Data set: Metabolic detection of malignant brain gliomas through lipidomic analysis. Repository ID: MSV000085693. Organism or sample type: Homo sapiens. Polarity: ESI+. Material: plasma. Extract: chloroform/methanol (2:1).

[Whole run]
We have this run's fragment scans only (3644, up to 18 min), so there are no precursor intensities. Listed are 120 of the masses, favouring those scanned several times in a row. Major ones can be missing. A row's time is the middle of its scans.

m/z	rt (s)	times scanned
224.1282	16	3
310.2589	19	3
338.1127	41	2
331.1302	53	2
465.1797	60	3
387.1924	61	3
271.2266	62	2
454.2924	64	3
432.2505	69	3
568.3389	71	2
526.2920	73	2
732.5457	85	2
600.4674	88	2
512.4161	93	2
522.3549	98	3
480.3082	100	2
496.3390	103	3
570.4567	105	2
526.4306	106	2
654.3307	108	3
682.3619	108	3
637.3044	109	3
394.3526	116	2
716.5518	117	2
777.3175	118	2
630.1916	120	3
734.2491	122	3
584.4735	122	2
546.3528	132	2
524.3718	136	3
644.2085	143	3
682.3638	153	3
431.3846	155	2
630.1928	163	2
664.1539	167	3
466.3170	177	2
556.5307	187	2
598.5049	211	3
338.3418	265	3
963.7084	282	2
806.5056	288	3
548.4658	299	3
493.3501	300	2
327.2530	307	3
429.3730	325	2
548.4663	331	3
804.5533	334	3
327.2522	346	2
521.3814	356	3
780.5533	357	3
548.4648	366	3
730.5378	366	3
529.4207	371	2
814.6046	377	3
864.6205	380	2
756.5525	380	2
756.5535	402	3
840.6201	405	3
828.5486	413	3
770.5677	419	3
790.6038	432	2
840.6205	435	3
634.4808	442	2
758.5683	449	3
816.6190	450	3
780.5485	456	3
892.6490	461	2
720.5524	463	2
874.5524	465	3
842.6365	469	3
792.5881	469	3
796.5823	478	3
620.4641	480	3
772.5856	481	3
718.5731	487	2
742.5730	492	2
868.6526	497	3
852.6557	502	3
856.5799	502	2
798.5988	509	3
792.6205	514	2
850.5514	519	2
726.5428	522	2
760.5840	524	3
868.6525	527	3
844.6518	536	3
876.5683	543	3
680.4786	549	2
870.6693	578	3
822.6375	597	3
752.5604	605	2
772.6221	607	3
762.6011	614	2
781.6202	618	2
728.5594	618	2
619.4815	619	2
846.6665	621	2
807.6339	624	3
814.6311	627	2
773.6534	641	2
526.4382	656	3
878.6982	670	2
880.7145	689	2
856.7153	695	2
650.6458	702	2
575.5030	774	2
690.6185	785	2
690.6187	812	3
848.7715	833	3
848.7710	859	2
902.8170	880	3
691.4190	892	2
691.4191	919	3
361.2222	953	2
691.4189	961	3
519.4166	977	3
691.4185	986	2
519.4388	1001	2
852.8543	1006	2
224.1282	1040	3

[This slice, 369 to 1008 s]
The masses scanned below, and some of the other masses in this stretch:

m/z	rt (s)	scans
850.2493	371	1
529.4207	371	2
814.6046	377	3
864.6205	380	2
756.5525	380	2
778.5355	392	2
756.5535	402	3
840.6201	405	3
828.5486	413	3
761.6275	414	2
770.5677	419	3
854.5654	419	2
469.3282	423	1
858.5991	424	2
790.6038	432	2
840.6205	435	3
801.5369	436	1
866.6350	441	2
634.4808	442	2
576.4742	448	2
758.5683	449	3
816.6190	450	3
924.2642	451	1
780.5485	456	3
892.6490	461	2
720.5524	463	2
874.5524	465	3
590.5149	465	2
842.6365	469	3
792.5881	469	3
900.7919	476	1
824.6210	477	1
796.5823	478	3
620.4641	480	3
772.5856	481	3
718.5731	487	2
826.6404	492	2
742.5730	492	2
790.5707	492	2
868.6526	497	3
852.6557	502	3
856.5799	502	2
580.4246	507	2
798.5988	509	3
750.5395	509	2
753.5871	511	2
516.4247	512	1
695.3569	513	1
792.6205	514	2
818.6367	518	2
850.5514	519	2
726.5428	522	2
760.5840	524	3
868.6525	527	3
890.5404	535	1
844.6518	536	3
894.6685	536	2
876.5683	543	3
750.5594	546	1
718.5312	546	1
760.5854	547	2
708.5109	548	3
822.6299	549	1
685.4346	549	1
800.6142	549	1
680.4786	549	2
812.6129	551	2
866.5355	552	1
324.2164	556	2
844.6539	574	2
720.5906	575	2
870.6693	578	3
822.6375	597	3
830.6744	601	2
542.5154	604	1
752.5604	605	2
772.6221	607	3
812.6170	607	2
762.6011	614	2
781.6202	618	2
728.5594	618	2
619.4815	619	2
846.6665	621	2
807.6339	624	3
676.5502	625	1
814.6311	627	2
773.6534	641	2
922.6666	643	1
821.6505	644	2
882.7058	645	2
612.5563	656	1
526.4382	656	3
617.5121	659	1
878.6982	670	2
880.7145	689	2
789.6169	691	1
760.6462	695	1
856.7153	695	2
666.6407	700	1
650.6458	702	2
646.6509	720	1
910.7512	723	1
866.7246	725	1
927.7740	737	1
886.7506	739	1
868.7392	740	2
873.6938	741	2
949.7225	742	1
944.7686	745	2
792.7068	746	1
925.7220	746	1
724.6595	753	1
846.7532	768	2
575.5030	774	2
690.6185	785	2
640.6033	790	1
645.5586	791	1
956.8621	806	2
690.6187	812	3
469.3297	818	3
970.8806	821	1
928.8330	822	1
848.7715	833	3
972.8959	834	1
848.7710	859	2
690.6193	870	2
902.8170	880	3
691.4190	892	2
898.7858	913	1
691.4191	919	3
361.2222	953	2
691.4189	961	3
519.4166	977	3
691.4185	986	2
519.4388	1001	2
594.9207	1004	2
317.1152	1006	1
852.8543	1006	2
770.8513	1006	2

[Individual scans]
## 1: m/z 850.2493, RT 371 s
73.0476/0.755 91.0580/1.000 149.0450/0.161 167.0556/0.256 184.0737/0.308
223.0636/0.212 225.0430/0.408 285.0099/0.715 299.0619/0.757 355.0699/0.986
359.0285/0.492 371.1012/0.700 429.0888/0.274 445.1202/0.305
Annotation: Reads as siloxane background ion. Estimated probability 0.95.

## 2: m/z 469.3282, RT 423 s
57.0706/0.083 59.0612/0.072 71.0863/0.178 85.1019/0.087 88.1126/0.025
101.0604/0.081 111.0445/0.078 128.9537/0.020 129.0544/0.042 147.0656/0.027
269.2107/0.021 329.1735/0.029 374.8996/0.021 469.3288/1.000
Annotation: Fragments with one fitting formula: 88.1126 C5H14N+, 85.1019 C6H13+, 71.0863 C5H11+, 59.0612 C2H7N2+, 57.0706 C4H9+. Formula candidates: C25H45N2O6+, score 0.16.

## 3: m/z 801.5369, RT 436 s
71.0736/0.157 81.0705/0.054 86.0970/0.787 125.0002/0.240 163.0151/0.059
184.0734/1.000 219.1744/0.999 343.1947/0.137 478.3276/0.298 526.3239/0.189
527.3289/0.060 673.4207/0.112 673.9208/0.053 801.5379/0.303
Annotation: Fragments with one fitting formula: 86.0970 C5H12N+, 81.0705 C6H9+.

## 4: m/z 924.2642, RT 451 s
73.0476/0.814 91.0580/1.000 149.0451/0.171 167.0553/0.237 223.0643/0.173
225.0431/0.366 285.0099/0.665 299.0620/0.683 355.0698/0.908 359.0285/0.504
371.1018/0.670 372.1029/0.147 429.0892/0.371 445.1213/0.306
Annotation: Reads as siloxane background ion. Estimated probability 0.95.

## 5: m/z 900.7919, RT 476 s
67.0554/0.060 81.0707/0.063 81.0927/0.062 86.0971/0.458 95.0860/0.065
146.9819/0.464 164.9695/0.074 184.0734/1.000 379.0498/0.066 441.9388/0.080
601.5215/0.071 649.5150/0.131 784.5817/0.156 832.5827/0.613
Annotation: Fragments with one fitting formula: 95.0860 C7H11+, 86.0971 C5H12N+, 81.0707 C6H9+, 67.0554 C5H7+.

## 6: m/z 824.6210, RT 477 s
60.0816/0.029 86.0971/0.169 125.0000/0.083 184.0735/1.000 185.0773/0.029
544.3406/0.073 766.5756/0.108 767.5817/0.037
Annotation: Best ion formula, uncertain: C47H87NO8P+. This scan alone may not settle the call. Estimated probability 0.84.
Peaks:
766.5756: C44H81NO7P+ (C3H6O lost)
544.3406: C28H51NO7P+
184.0735: C5H15NO4P+
125.0000: C2H6O4P+
86.0971: C5H12N+

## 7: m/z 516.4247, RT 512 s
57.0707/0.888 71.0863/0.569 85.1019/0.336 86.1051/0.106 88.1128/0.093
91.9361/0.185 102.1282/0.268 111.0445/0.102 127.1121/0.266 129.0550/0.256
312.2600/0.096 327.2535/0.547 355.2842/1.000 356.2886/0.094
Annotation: Formula candidates: C29H58NO6+, score 0.67. Assuming C29H58NO6+: peaks explained: 355.2842 C21H39O4+, 327.2535 C19H35O4+, 129.0550 C6H9O3+, 127.1121 C8H15O+, 111.0445 C6H7O2+, 85.1019 C6H13+, 71.0863 C5H11+, 57.0707 C4H9+.

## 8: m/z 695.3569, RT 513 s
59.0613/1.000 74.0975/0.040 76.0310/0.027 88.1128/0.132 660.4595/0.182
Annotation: Fragments with one fitting formula: 88.1128 C5H14N+, 59.0613 C2H7N2+.

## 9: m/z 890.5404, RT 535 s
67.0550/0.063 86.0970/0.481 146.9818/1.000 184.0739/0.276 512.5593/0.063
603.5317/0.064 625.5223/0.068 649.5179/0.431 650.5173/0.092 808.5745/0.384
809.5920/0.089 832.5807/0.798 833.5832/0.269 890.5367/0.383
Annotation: Fragments with one fitting formula: 86.0970 C5H12N+, 67.0550 C5H7+.

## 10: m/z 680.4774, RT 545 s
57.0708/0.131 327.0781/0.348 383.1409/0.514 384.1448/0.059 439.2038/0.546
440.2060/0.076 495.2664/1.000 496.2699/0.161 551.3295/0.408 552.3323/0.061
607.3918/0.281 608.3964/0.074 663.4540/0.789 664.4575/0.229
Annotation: Likely Tris(2,4-di-tert-butylphenyl)phosphate, CC(C)(C)c1ccc(OP(=O)(Oc2ccc(C(C)(C)C)cc2C(C)(C)C)Oc2ccc(C(C)(C)C)cc2C(C)(C)C)c(C(C)(C)C)c1 (C42H63O4P, [M+NH4]+). Estimated probability 0.86. Class: Organic phosphoric acids and derivatives.
Peaks:
663.4540: C42H64O4P+ (NH3 lost)
607.3918: C38H56O4P+ (C4H11N lost)
551.3295: C34H48O4P+ (C8H19N lost)
495.2664: C30H40O4P+ (C12H27N lost)
439.2038: C26H32O4P+
383.1409: C22H24O4P+
327.0781: C18H16O4P+
57.0708: C4H9+ (*C(C)(C)C)
Ranked candidates for C42H63O4P [M+NH4]+:
86% Tris(2,4-di-tert-butylphenyl)phosphate, CC(C)(C)c1ccc(OP(=O)(Oc2ccc(C(C)(C)C)cc2C(C)(C)C)Oc2ccc(C(C)(C)C)cc2C(C)(C)C)c(C(C)(C)C)c1
14% other

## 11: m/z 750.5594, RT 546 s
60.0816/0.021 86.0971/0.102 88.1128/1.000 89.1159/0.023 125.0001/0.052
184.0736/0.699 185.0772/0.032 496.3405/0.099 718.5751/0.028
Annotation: Fragments with one fitting formula: 88.1128 C5H14N+, 86.0971 C5H12N+.

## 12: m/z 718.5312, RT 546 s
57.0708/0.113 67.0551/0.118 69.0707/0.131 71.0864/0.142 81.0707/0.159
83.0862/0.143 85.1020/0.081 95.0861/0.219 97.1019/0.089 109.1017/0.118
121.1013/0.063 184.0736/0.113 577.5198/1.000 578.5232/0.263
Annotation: Best ion formula, uncertain: C35H76NO13+. The call may need more than this one scan.

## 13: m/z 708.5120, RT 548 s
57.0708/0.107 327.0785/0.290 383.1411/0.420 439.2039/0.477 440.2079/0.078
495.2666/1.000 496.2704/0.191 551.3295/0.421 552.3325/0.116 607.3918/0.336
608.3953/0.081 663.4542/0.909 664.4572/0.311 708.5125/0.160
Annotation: Precursor loses C2H7N to 663.4542. Fragments with one fitting formula: 57.0708 C4H9+.

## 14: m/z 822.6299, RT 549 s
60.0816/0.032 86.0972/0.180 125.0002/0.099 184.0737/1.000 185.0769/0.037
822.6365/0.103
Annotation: Probably PC O-40:5, C48H88NO7P, as [M+H]+. Estimated probability 0.89.
Peaks:
822.6365: C48H89NO7P+ (precursor)
184.0737: C5H15NO4P+
125.0002: C2H6O4P+
86.0972: C5H12N+

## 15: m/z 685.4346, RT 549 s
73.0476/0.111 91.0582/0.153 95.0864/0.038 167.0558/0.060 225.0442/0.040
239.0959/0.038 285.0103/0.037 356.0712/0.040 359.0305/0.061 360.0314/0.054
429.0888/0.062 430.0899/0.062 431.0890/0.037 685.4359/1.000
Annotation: Comes out with scan 10, and the two masses fit one molecule, C42H63O4P, as [M+NH4]+ there and [M+Na]+ here. Without that clue: Reads as siloxane background ion. This scan alone may not settle the call. Estimated probability 0.93.

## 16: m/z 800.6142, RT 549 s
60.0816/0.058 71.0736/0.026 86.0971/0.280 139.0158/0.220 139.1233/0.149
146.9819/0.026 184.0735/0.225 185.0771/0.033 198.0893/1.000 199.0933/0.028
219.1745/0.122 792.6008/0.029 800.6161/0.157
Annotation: [M]+ of C45H87NO8P; a weak lead is CCCCCCCCC=CCCCCCCCC(=O)OCC(COP(=O)(OC)OCC[N+](C)(C)C)OC(=O)CCCCCCCC=CCCCCCCCC or something close to it. Estimated probability 0.59. Class: Glycerophospholipids.
Peaks:
800.6161: C45H87NO8P+ (precursor)
219.1745: C15H23O+
198.0893: C6H17NO4P+
184.0735: C5H15NO4P+
139.0158: C3H8O4P+
86.0971: C5H12N+
60.0816: C3H10N+

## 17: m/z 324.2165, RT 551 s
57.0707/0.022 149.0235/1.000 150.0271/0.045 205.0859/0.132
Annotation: [M+NH4]+ of C18H26O4; a weak lead is 2-O-(3-methylbutyl) 1-O-pentyl benzene-1,2-dicarboxylate, CCCCCOC(=O)c1ccccc1C(=O)OCCC(C)C or something close to it. Estimated probability 0.51. Class: Benzene and substituted derivatives.
Peaks:
149.0235: C8H5O3+

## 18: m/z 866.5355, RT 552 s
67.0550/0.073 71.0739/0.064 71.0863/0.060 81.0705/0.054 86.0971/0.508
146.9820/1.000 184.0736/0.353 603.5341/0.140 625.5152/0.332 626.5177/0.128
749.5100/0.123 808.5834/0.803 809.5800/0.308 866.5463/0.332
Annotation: Fragments with one fitting formula: 86.0971 C5H12N+, 81.0705 C6H9+, 71.0863 C5H11+, 67.0550 C5H7+.

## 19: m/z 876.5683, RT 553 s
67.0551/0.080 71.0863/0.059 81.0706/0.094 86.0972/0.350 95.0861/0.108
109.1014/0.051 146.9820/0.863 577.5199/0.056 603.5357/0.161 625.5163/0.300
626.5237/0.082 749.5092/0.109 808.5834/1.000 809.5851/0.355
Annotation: Fragments with one fitting formula: 109.1014 C8H13+, 95.0861 C7H11+, 86.0972 C5H12N+, 81.0706 C6H9+, 71.0863 C5H11+, 67.0551 C5H7+.

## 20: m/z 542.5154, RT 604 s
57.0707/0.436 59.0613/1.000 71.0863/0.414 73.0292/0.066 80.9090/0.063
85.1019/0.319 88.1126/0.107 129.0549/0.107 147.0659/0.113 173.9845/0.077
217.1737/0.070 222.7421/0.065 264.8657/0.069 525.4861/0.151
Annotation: Fragments with one fitting formula: 88.1126 C5H14N+, 85.1019 C6H13+, 73.0292 C3H5O2+, 71.0863 C5H11+, 59.0613 C2H7N2+, 57.0707 C4H9+.

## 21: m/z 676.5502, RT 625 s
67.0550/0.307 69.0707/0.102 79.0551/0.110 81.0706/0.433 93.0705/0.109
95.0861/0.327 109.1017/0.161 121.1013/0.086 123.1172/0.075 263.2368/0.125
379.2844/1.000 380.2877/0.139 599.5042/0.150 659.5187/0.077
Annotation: Best ion formula, uncertain: C41H74NO6+.
Peaks:
599.5042: C39H67O4+ (C2H7NO2 lost)
379.2844: C23H39O4+
263.2368: C18H31O+
123.1172: C9H15+
121.1013: C9H13+
109.1017: C8H13+
95.0861: C7H11+
93.0705: C7H9+
81.0706: C6H9+
79.0551: C6H7+
69.0707: C5H9+
67.0550: C5H7+

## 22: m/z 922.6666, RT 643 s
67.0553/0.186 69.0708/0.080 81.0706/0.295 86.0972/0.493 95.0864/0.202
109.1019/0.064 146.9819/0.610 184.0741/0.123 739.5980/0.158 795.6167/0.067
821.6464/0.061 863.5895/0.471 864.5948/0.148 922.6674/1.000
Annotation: Best ion formula, uncertain: C54H94NNaO7P+. This ion alone may not settle the call. Estimated probability 0.89.
Peaks:
922.6674: C54H94NNaO7P+ (precursor)
146.9819: C2H5NaO4P+
109.1019: C8H13+
95.0864: C7H11+
86.0972: C5H12N+
81.0706: C6H9+
69.0708: C5H9+
67.0553: C5H7+

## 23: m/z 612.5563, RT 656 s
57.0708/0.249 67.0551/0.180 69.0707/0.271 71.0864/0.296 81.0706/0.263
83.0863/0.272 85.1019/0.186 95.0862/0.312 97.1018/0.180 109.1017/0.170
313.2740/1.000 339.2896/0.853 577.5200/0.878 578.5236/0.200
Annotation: Level 3: DG 16:0_18:1 | C37H70O5 | [M+NH4]+.
Peaks:
577.5200: C37H69O4+ (H2O + NH3 lost)
339.2896: C21H39O3+
313.2740: C19H37O3+
109.1017: C8H13+
97.1018: C7H13+
95.0862: C7H11+
85.1019: C6H13+
83.0863: C6H11+
81.0706: C6H9+
71.0864: C5H11+
69.0707: C5H9+
67.0551: C5H7+
57.0708: C4H9+

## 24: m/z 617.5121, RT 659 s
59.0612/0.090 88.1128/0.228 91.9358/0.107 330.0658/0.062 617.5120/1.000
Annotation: Appears at about the same time as scan 23, and together they fit one molecule, C37H70O5, as [M+NH4]+ there and [M+Na]+ here. So this ion is probably C37H70NaO5+.

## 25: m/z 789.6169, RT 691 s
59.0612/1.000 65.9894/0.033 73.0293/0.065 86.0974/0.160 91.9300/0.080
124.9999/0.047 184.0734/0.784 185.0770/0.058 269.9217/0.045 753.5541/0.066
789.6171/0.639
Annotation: Fragments with one fitting formula: 86.0974 C5H12N+, 73.0293 C3H5O2+, 59.0612 C2H7N2+.

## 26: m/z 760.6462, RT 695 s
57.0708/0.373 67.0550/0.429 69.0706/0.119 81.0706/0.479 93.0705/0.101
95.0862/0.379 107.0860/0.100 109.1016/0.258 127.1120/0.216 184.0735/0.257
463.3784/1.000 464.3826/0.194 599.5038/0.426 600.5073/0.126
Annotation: Lipid: TG 44:4 (C47H82O6, [M+NH4]+).
Peaks:
599.5038: C39H67O4+ (C8H19NO2 lost)
463.3784: C29H51O4+
127.1120: C8H15O+
109.1016: C8H13+
107.0860: C8H11+
95.0862: C7H11+
93.0705: C7H9+
81.0706: C6H9+
69.0706: C5H9+
67.0550: C5H7+
57.0708: C4H9+

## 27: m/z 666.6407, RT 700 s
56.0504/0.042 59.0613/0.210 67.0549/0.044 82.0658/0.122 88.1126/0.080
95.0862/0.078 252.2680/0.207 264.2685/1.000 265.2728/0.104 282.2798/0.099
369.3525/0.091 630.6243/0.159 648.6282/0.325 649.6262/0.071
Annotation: C42H84NO4+; most likely C42H83NO4 as [M+H]+. No structure assigned. Estimated probability 0.94.
Peaks:
648.6282: C42H82NO3+ (H2O lost)
630.6243: C42H80NO2+ (2 H2O lost)
282.2798: C18H36NO+
264.2685: C18H34N+
252.2680: C17H34N+
95.0862: C7H11+
88.1126: C5H14N+
82.0658: C5H8N+
67.0549: C5H7+
56.0504: C3H6N+

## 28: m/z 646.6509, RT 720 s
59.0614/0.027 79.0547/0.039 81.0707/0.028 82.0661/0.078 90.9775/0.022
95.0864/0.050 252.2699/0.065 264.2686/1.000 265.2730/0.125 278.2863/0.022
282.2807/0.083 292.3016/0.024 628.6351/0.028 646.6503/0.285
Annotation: Lipid: Cer 18:1;O2/25:0 (C43H85NO3, [M+H-H2O]+).
Peaks:
646.6503: C43H84NO2+ (precursor)
282.2807: C18H36NO+
264.2686: C18H34N+
252.2699: C17H34N+
95.0864: C7H11+
82.0661: C5H8N+

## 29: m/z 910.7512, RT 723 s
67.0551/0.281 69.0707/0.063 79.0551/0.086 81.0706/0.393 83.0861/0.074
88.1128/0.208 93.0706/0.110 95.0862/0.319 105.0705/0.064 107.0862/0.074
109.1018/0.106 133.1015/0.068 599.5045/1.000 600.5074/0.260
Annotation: Composition C57H100NO7+; not identified further. Estimated probability 0.90.
Peaks:
599.5045: C39H67O4+
133.1015: C10H13+
109.1018: C8H13+
107.0862: C8H11+
105.0705: C8H9+
95.0862: C7H11+
93.0706: C7H9+
83.0861: C6H11+
81.0706: C6H9+
79.0551: C6H7+
69.0707: C5H9+
67.0551: C5H7+

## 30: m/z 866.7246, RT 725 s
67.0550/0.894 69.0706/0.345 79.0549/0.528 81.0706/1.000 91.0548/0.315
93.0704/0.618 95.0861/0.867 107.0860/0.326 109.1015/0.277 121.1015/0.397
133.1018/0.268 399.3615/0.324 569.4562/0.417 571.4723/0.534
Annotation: Composition C55H96NO6+; not identified further. Estimated probability 1.00. Class: Glycerolipids.
Peaks:
571.4723: C37H63O4+
569.4562: C37H61O4+
399.3615: C28H47O+
133.1018: C10H13+
121.1015: C9H13+
109.1015: C8H13+
107.0860: C8H11+
95.0861: C7H11+
93.0704: C7H9+
91.0548: C7H7+
81.0706: C6H9+
79.0549: C6H7+
69.0706: C5H9+
67.0550: C5H7+

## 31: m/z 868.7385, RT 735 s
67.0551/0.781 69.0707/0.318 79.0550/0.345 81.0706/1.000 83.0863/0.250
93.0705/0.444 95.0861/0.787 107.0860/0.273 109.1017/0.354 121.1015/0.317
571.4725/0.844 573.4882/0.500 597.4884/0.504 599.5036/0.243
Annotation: Level 3: TG 52:6 | C55H94O6 | [M+NH4]+.
Peaks:
599.5036: C39H67O4+
597.4884: C39H65O4+
573.4882: C37H65O4+
571.4725: C37H63O4+
121.1015: C9H13+
109.1017: C8H13+
107.0860: C8H11+
95.0861: C7H11+
93.0705: C7H9+
83.0863: C6H11+
81.0706: C6H9+
79.0550: C6H7+
69.0707: C5H9+
67.0551: C5H7+

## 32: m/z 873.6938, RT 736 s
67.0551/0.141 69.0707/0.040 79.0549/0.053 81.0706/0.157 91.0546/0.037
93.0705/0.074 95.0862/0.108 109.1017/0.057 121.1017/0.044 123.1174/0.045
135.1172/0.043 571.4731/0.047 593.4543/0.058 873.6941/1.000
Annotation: Elutes with scan 31, and together they fit one molecule, C55H94O6, as [M+NH4]+ there and [M+Na]+ here. So this ion is probably C55H94NaO6+.
Peaks:
873.6941: C55H94NaO6+ (precursor)
593.4543: C37H62NaO4+
135.1172: C10H15+
123.1174: C9H15+
121.1017: C9H13+
109.1017: C8H13+
95.0862: C7H11+
93.0705: C7H9+
91.0546: C7H7+
81.0706: C6H9+
79.0549: C6H7+
69.0707: C5H9+
67.0551: C5H7+

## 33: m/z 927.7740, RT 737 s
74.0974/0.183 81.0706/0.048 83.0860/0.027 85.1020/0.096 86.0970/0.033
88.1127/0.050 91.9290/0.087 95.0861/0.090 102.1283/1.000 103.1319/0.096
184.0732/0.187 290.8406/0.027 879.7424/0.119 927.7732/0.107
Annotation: Composition C57H103N2O7+; not identified further. This ion alone may not settle the call. Estimated probability 0.93.
Peaks:
927.7732: C57H103N2O7+ (precursor)
102.1283: C6H16N+
95.0861: C7H11+
88.1127: C5H14N+
85.1020: C6H13+
81.0706: C6H9+
74.0974: C4H12N+

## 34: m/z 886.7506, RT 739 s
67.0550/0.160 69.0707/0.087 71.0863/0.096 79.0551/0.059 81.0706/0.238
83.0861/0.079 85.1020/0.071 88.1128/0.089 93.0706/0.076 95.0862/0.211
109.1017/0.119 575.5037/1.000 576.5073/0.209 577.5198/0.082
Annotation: C55H100NO7+; most likely C55H96O7 as [M+NH4]+. No structure assigned. Estimated probability 0.97. Class: Glycerolipids.
Peaks:
577.5198: C37H69O4+
575.5037: C37H67O4+
109.1017: C8H13+
95.0862: C7H11+
93.0706: C7H9+
85.1020: C6H13+
83.0861: C6H11+
81.0706: C6H9+
79.0551: C6H7+
71.0863: C5H11+
69.0707: C5H9+
67.0550: C5H7+

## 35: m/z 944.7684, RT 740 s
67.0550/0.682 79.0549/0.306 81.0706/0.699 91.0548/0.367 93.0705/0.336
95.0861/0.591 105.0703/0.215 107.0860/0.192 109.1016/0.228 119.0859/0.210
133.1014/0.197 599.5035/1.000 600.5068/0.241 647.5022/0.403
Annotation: [M+NH4]+ of TG 58:10, C61H98O6 (rule-based lipid annotation).
Peaks:
647.5022: C43H67O4+
599.5035: C39H67O4+
133.1014: C10H13+
119.0859: C9H11+
109.1016: C8H13+
107.0860: C8H11+
105.0703: C8H9+
95.0861: C7H11+
93.0705: C7H9+
91.0548: C7H7+
81.0706: C6H9+
79.0549: C6H7+
67.0550: C5H7+

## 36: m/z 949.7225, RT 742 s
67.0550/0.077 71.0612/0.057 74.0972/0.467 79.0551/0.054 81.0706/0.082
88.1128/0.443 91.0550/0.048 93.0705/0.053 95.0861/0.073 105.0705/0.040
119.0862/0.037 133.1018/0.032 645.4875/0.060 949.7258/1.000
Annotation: Appears at about the same time as scan 35, and the two masses fit one molecule, C61H98O6, as [M+NH4]+ there and [M+Na]+ here. That would make the ion C61H98NaO6+.

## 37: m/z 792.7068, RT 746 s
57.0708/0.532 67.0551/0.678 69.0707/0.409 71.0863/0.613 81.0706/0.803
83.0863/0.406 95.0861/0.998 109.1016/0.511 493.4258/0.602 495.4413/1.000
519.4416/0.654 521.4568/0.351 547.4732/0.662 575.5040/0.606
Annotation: [M+NH4]+ of TG 46:2, C49H90O6 (rule-based lipid annotation).
Peaks:
575.5040: C37H67O4+
547.4732: C35H63O4+
521.4568: C33H61O4+
519.4416: C33H59O4+
495.4413: C31H59O4+
493.4258: C31H57O4+
109.1016: C8H13+
95.0861: C7H11+
83.0863: C6H11+
81.0706: C6H9+
71.0863: C5H11+
69.0707: C5H9+
67.0551: C5H7+
57.0708: C4H9+

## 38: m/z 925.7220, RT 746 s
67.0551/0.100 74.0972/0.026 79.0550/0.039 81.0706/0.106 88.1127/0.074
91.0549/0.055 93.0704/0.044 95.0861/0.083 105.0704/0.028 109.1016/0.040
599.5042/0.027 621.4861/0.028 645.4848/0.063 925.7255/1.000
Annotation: Best ion formula, uncertain: C59H98NaO6+.
Peaks:
925.7255: C59H98NaO6+ (precursor)
645.4848: C41H66NaO4+
109.1016: C8H13+
105.0704: C8H9+
95.0861: C7H11+
93.0704: C7H9+
91.0549: C7H7+
81.0706: C6H9+
79.0550: C6H7+
67.0551: C5H7+

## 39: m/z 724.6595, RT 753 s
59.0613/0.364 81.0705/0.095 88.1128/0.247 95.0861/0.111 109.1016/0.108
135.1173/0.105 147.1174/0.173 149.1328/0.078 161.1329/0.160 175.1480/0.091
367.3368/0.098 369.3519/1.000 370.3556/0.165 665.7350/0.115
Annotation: Composition C48H86NO3+; not identified further. Estimated probability 0.92.
Peaks:
369.3519: C27H45+
367.3368: C27H43+
175.1480: C13H19+
161.1329: C12H17+
149.1328: C11H17+
147.1174: C11H15+
135.1173: C10H15+
109.1016: C8H13+
95.0861: C7H11+
81.0705: C6H9+

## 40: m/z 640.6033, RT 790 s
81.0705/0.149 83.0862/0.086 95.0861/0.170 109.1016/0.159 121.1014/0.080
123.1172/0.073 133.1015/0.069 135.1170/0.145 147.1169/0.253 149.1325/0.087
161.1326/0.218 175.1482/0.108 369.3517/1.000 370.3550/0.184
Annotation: Level 3: CE 16:1 | C43H74O2 | [M+NH4]+.
Peaks:
369.3517: C27H45+
175.1482: C13H19+
161.1326: C12H17+
149.1325: C11H17+
147.1169: C11H15+
135.1170: C10H15+
133.1015: C10H13+
123.1172: C9H15+
121.1014: C9H13+
109.1016: C8H13+
95.0861: C7H11+
83.0862: C6H11+
81.0705: C6H9+

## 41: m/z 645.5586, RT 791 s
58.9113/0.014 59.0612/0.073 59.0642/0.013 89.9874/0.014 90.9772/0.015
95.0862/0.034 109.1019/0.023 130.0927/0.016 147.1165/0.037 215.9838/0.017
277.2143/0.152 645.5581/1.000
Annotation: Comes out with scan 40, and the two masses fit one molecule, C43H74O2, as [M+NH4]+ there and [M+Na]+ here. Lipid CE 16:1 (C43H74O2, [M+Na]+); chains and positions are not fixed. This ion alone may not settle the call. Estimated probability 0.91.
Peaks:
645.5581: C43H74NaO2+ (precursor)
277.2143: C16H30NaO2+
147.1165: C11H15+
109.1019: C8H13+
95.0862: C7H11+

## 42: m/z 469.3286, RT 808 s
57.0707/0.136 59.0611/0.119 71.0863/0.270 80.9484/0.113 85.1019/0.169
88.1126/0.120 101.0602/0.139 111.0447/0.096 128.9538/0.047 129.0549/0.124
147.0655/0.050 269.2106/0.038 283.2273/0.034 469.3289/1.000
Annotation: Fragments with one fitting formula: 88.1126 C5H14N+, 85.1019 C6H13+, 71.0863 C5H11+, 59.0611 C2H7N2+, 57.0707 C4H9+. Formula candidates: C25H45N2O6+, score 0.17.

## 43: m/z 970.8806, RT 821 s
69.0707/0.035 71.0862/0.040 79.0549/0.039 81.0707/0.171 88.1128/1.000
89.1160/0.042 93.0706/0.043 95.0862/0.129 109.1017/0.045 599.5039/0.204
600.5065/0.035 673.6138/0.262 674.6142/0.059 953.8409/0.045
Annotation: Composition C62H116NO6+; not identified further. Estimated probability 1.00.
Peaks:
673.6138: C44H81O4+
599.5039: C39H67O4+
109.1017: C8H13+
95.0862: C7H11+
93.0706: C7H9+
81.0707: C6H9+

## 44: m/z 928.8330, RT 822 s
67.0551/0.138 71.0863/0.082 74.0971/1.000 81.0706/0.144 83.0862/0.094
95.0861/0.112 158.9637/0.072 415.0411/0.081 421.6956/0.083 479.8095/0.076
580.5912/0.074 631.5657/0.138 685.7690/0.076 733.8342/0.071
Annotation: Composition C57H111NNaO6+; not identified further. This ion alone may not settle the call. Estimated probability 0.97.
Peaks:
95.0861: C7H11+
83.0862: C6H11+
81.0706: C6H9+
74.0971: C4H12N+
71.0863: C5H11+
67.0551: C5H7+

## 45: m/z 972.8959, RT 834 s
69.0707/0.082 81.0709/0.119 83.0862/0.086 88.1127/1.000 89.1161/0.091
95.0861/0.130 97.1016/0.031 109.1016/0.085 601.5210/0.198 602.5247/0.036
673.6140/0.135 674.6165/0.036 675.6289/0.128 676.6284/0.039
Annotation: Composition C62H118NO6+; not identified further. Estimated probability 0.98. Class: Glycerolipids.
Peaks:
675.6289: C44H83O4+
673.6140: C44H81O4+
601.5210: C39H69O4+
109.1016: C8H13+
95.0861: C7H11+
83.0862: C6H11+
81.0709: C6H9+
69.0707: C5H9+

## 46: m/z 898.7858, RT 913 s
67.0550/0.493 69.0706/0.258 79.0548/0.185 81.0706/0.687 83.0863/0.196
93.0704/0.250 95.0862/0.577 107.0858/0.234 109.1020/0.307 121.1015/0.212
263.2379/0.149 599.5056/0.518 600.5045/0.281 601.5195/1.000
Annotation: Composition C57H104NO6+; not identified further. Estimated probability 1.00. Class: Glycerolipids.
Peaks:
601.5195: C39H69O4+
600.5045: C38H66NO4+
599.5056: C39H67O4+
263.2379: C18H31O+
121.1015: C9H13+
109.1020: C8H13+
107.0858: C8H11+
95.0862: C7H11+
93.0704: C7H9+
83.0863: C6H11+
81.0706: C6H9+
79.0548: C6H7+
69.0706: C5H9+
67.0550: C5H7+

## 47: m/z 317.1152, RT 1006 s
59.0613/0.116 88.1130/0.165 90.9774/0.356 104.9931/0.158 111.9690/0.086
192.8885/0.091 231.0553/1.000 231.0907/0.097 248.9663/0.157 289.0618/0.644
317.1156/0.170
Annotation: Fragments with one fitting formula: 88.1130 C5H14N+, 59.0613 C2H7N2+.

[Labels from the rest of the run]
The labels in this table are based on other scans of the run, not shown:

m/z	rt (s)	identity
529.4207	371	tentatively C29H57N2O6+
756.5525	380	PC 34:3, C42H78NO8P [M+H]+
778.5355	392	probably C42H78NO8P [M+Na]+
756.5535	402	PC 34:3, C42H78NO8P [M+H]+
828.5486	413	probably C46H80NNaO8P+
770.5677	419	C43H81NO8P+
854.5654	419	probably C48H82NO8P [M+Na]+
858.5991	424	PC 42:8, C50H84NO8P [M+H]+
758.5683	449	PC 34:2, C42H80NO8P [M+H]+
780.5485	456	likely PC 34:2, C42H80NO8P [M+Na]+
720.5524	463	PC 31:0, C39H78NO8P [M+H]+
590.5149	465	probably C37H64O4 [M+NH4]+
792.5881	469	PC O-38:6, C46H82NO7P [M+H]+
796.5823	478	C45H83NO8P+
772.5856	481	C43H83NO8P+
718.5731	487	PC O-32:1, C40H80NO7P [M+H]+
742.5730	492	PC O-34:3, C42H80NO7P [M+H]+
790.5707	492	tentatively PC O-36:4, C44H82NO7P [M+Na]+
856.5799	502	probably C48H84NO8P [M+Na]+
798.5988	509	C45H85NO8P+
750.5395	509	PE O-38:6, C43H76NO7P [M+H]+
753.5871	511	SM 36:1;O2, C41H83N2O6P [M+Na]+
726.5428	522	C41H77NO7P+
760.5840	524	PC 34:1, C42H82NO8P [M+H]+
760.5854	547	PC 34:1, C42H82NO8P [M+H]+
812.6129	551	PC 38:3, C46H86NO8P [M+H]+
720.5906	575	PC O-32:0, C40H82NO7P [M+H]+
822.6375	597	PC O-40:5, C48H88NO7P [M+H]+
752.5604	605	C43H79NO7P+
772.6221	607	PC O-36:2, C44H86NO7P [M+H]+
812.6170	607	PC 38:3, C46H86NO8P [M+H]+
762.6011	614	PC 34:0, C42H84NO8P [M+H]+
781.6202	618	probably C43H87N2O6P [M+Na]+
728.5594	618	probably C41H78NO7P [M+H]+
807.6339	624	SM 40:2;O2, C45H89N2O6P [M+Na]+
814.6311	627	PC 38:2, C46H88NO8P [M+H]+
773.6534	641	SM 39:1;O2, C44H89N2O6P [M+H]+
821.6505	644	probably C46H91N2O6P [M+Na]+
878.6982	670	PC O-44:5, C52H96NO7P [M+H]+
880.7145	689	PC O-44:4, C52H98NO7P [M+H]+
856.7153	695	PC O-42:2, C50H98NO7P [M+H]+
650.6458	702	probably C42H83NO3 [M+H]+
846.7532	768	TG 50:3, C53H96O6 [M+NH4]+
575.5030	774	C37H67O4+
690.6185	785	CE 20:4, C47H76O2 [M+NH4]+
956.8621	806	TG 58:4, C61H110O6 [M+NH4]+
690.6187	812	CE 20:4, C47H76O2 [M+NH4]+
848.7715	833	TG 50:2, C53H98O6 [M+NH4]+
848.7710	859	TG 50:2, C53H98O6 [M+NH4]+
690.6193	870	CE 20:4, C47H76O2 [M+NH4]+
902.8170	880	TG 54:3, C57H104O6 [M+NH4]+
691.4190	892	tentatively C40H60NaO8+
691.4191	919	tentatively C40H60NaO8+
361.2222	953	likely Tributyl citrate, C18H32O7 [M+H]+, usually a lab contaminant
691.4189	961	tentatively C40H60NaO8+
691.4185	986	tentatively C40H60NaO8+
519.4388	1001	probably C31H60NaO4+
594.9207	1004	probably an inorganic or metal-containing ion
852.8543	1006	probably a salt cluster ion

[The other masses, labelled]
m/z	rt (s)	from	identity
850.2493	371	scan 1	probably a siloxane background ion
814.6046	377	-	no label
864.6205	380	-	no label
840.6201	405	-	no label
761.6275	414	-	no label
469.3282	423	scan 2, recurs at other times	no label (perhaps background, or a peak's tail)
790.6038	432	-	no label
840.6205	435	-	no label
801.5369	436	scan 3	no label
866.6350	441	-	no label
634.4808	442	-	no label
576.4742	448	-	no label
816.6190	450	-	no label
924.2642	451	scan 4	probably a siloxane background ion
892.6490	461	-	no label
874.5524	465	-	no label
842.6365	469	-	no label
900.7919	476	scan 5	no label
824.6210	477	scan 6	tentatively C47H87NO8P+
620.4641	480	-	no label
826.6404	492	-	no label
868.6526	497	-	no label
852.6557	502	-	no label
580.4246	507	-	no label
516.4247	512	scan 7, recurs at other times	no label (perhaps background, or a peak's tail)
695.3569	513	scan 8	no label
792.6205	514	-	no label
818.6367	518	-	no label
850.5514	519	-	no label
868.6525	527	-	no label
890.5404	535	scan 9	no label
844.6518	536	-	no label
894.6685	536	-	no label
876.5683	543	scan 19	no label
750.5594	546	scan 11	no label
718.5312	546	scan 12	tentatively C35H76NO13+
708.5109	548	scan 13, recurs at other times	no label (perhaps background, or a peak's tail)
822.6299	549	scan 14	likely PC O-40:5, C48H88NO7P [M+H]+
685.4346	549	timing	probably [M+Na]+ of the molecule that gives 680.4786 (likely Tris(2,4-di-tert-butylphenyl)phosphate), usually a lab contaminant
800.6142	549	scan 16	tentatively CCCCCCCCC=CCCCCCCCC(=O)OCC(COP(=O)(OC)OCC[N+](C)(C)C)OC(=O)CCCCCCCC=CCCCCCCCC or an isomer, C45H87NO8P [M]+
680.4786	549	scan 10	likely Tris(2,4-di-tert-butylphenyl)phosphate, C42H63O4P [M+NH4]+, usually a lab contaminant
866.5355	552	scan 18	no label
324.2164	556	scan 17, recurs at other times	tentatively 2-O-(3-methylbutyl) 1-O-pentyl benzene-1,2-dicarboxylate or an isomer, C18H26O4 [M+NH4]+, usually a lab contaminant (perhaps background, or a peak's tail)
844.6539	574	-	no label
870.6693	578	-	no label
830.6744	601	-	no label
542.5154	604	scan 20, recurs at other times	no label (perhaps background, or a peak's tail)
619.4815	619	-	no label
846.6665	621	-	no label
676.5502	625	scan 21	tentatively C41H74NO6+
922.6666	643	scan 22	tentatively C54H94NNaO7P+
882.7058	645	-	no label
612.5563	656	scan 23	DG 16:0_18:1, C37H70O5 [M+NH4]+
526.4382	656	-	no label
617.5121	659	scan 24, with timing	probably [M+Na]+ of the molecule that gives 612.5563 (DG 16:0_18:1)
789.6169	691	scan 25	no label
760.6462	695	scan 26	TG 44:4, C47H82O6 [M+NH4]+
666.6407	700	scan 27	probably C42H83NO4 [M+H]+
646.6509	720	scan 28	Cer 18:1;O2/25:0, C43H85NO3 [M+H-H2O]+
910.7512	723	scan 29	C57H100NO7+
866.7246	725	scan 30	C55H96NO6+
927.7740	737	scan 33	probably C57H103N2O7+
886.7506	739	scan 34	probably C55H96O7 [M+NH4]+
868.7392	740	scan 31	TG 52:6, C55H94O6 [M+NH4]+
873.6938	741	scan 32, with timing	probably [M+Na]+ of the molecule that gives 868.7392 (TG 52:6)
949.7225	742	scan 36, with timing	probably [M+Na]+ of the molecule that gives 944.7686 (TG 58:10)
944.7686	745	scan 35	TG 58:10, C61H98O6 [M+NH4]+
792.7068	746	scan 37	TG 46:2, C49H90O6 [M+NH4]+
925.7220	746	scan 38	tentatively C59H98NaO6+
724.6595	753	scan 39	C48H86NO3+
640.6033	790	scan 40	CE 16:1, C43H74O2 [M+NH4]+
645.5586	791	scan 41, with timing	probably [M+Na]+ of the molecule that gives 640.6033 (CE 16:1)
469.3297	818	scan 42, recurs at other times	no label (perhaps background, or a peak's tail)
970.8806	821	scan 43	C62H116NO6+
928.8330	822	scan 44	probably C57H111NNaO6+
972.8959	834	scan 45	C62H118NO6+
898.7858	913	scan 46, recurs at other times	C57H104NO6+ (perhaps background, or a peak's tail)
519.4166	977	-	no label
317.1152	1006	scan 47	no label
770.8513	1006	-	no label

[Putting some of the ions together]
- At 549 s, 2 masses probably come from one molecule, likely Tris(2,4-di-tert-butylphenyl)phosphate (C42H63O4P), usually a lab contaminant: 680.4786 [M+NH4]+ and 685.4346 [M+Na]+.
- At 656 s, 2 masses probably come from one molecule, DG 16:0_18:1 (C37H70O5): 612.5563 [M+NH4]+ and 617.5121 [M+Na]+.
- At 740 s, 2 masses probably come from one molecule, TG 52:6 (C55H94O6): 868.7392 [M+NH4]+ and 873.6938 [M+Na]+.
- At 745 s, 2 masses probably come from one molecule, TG 58:10 (C61H98O6): 944.7686 [M+NH4]+ and 949.7225 [M+Na]+.
- At 790 s, 2 masses probably come from one molecule, CE 16:1 (C43H74O2): 640.6033 [M+NH4]+ and 645.5586 [M+Na]+.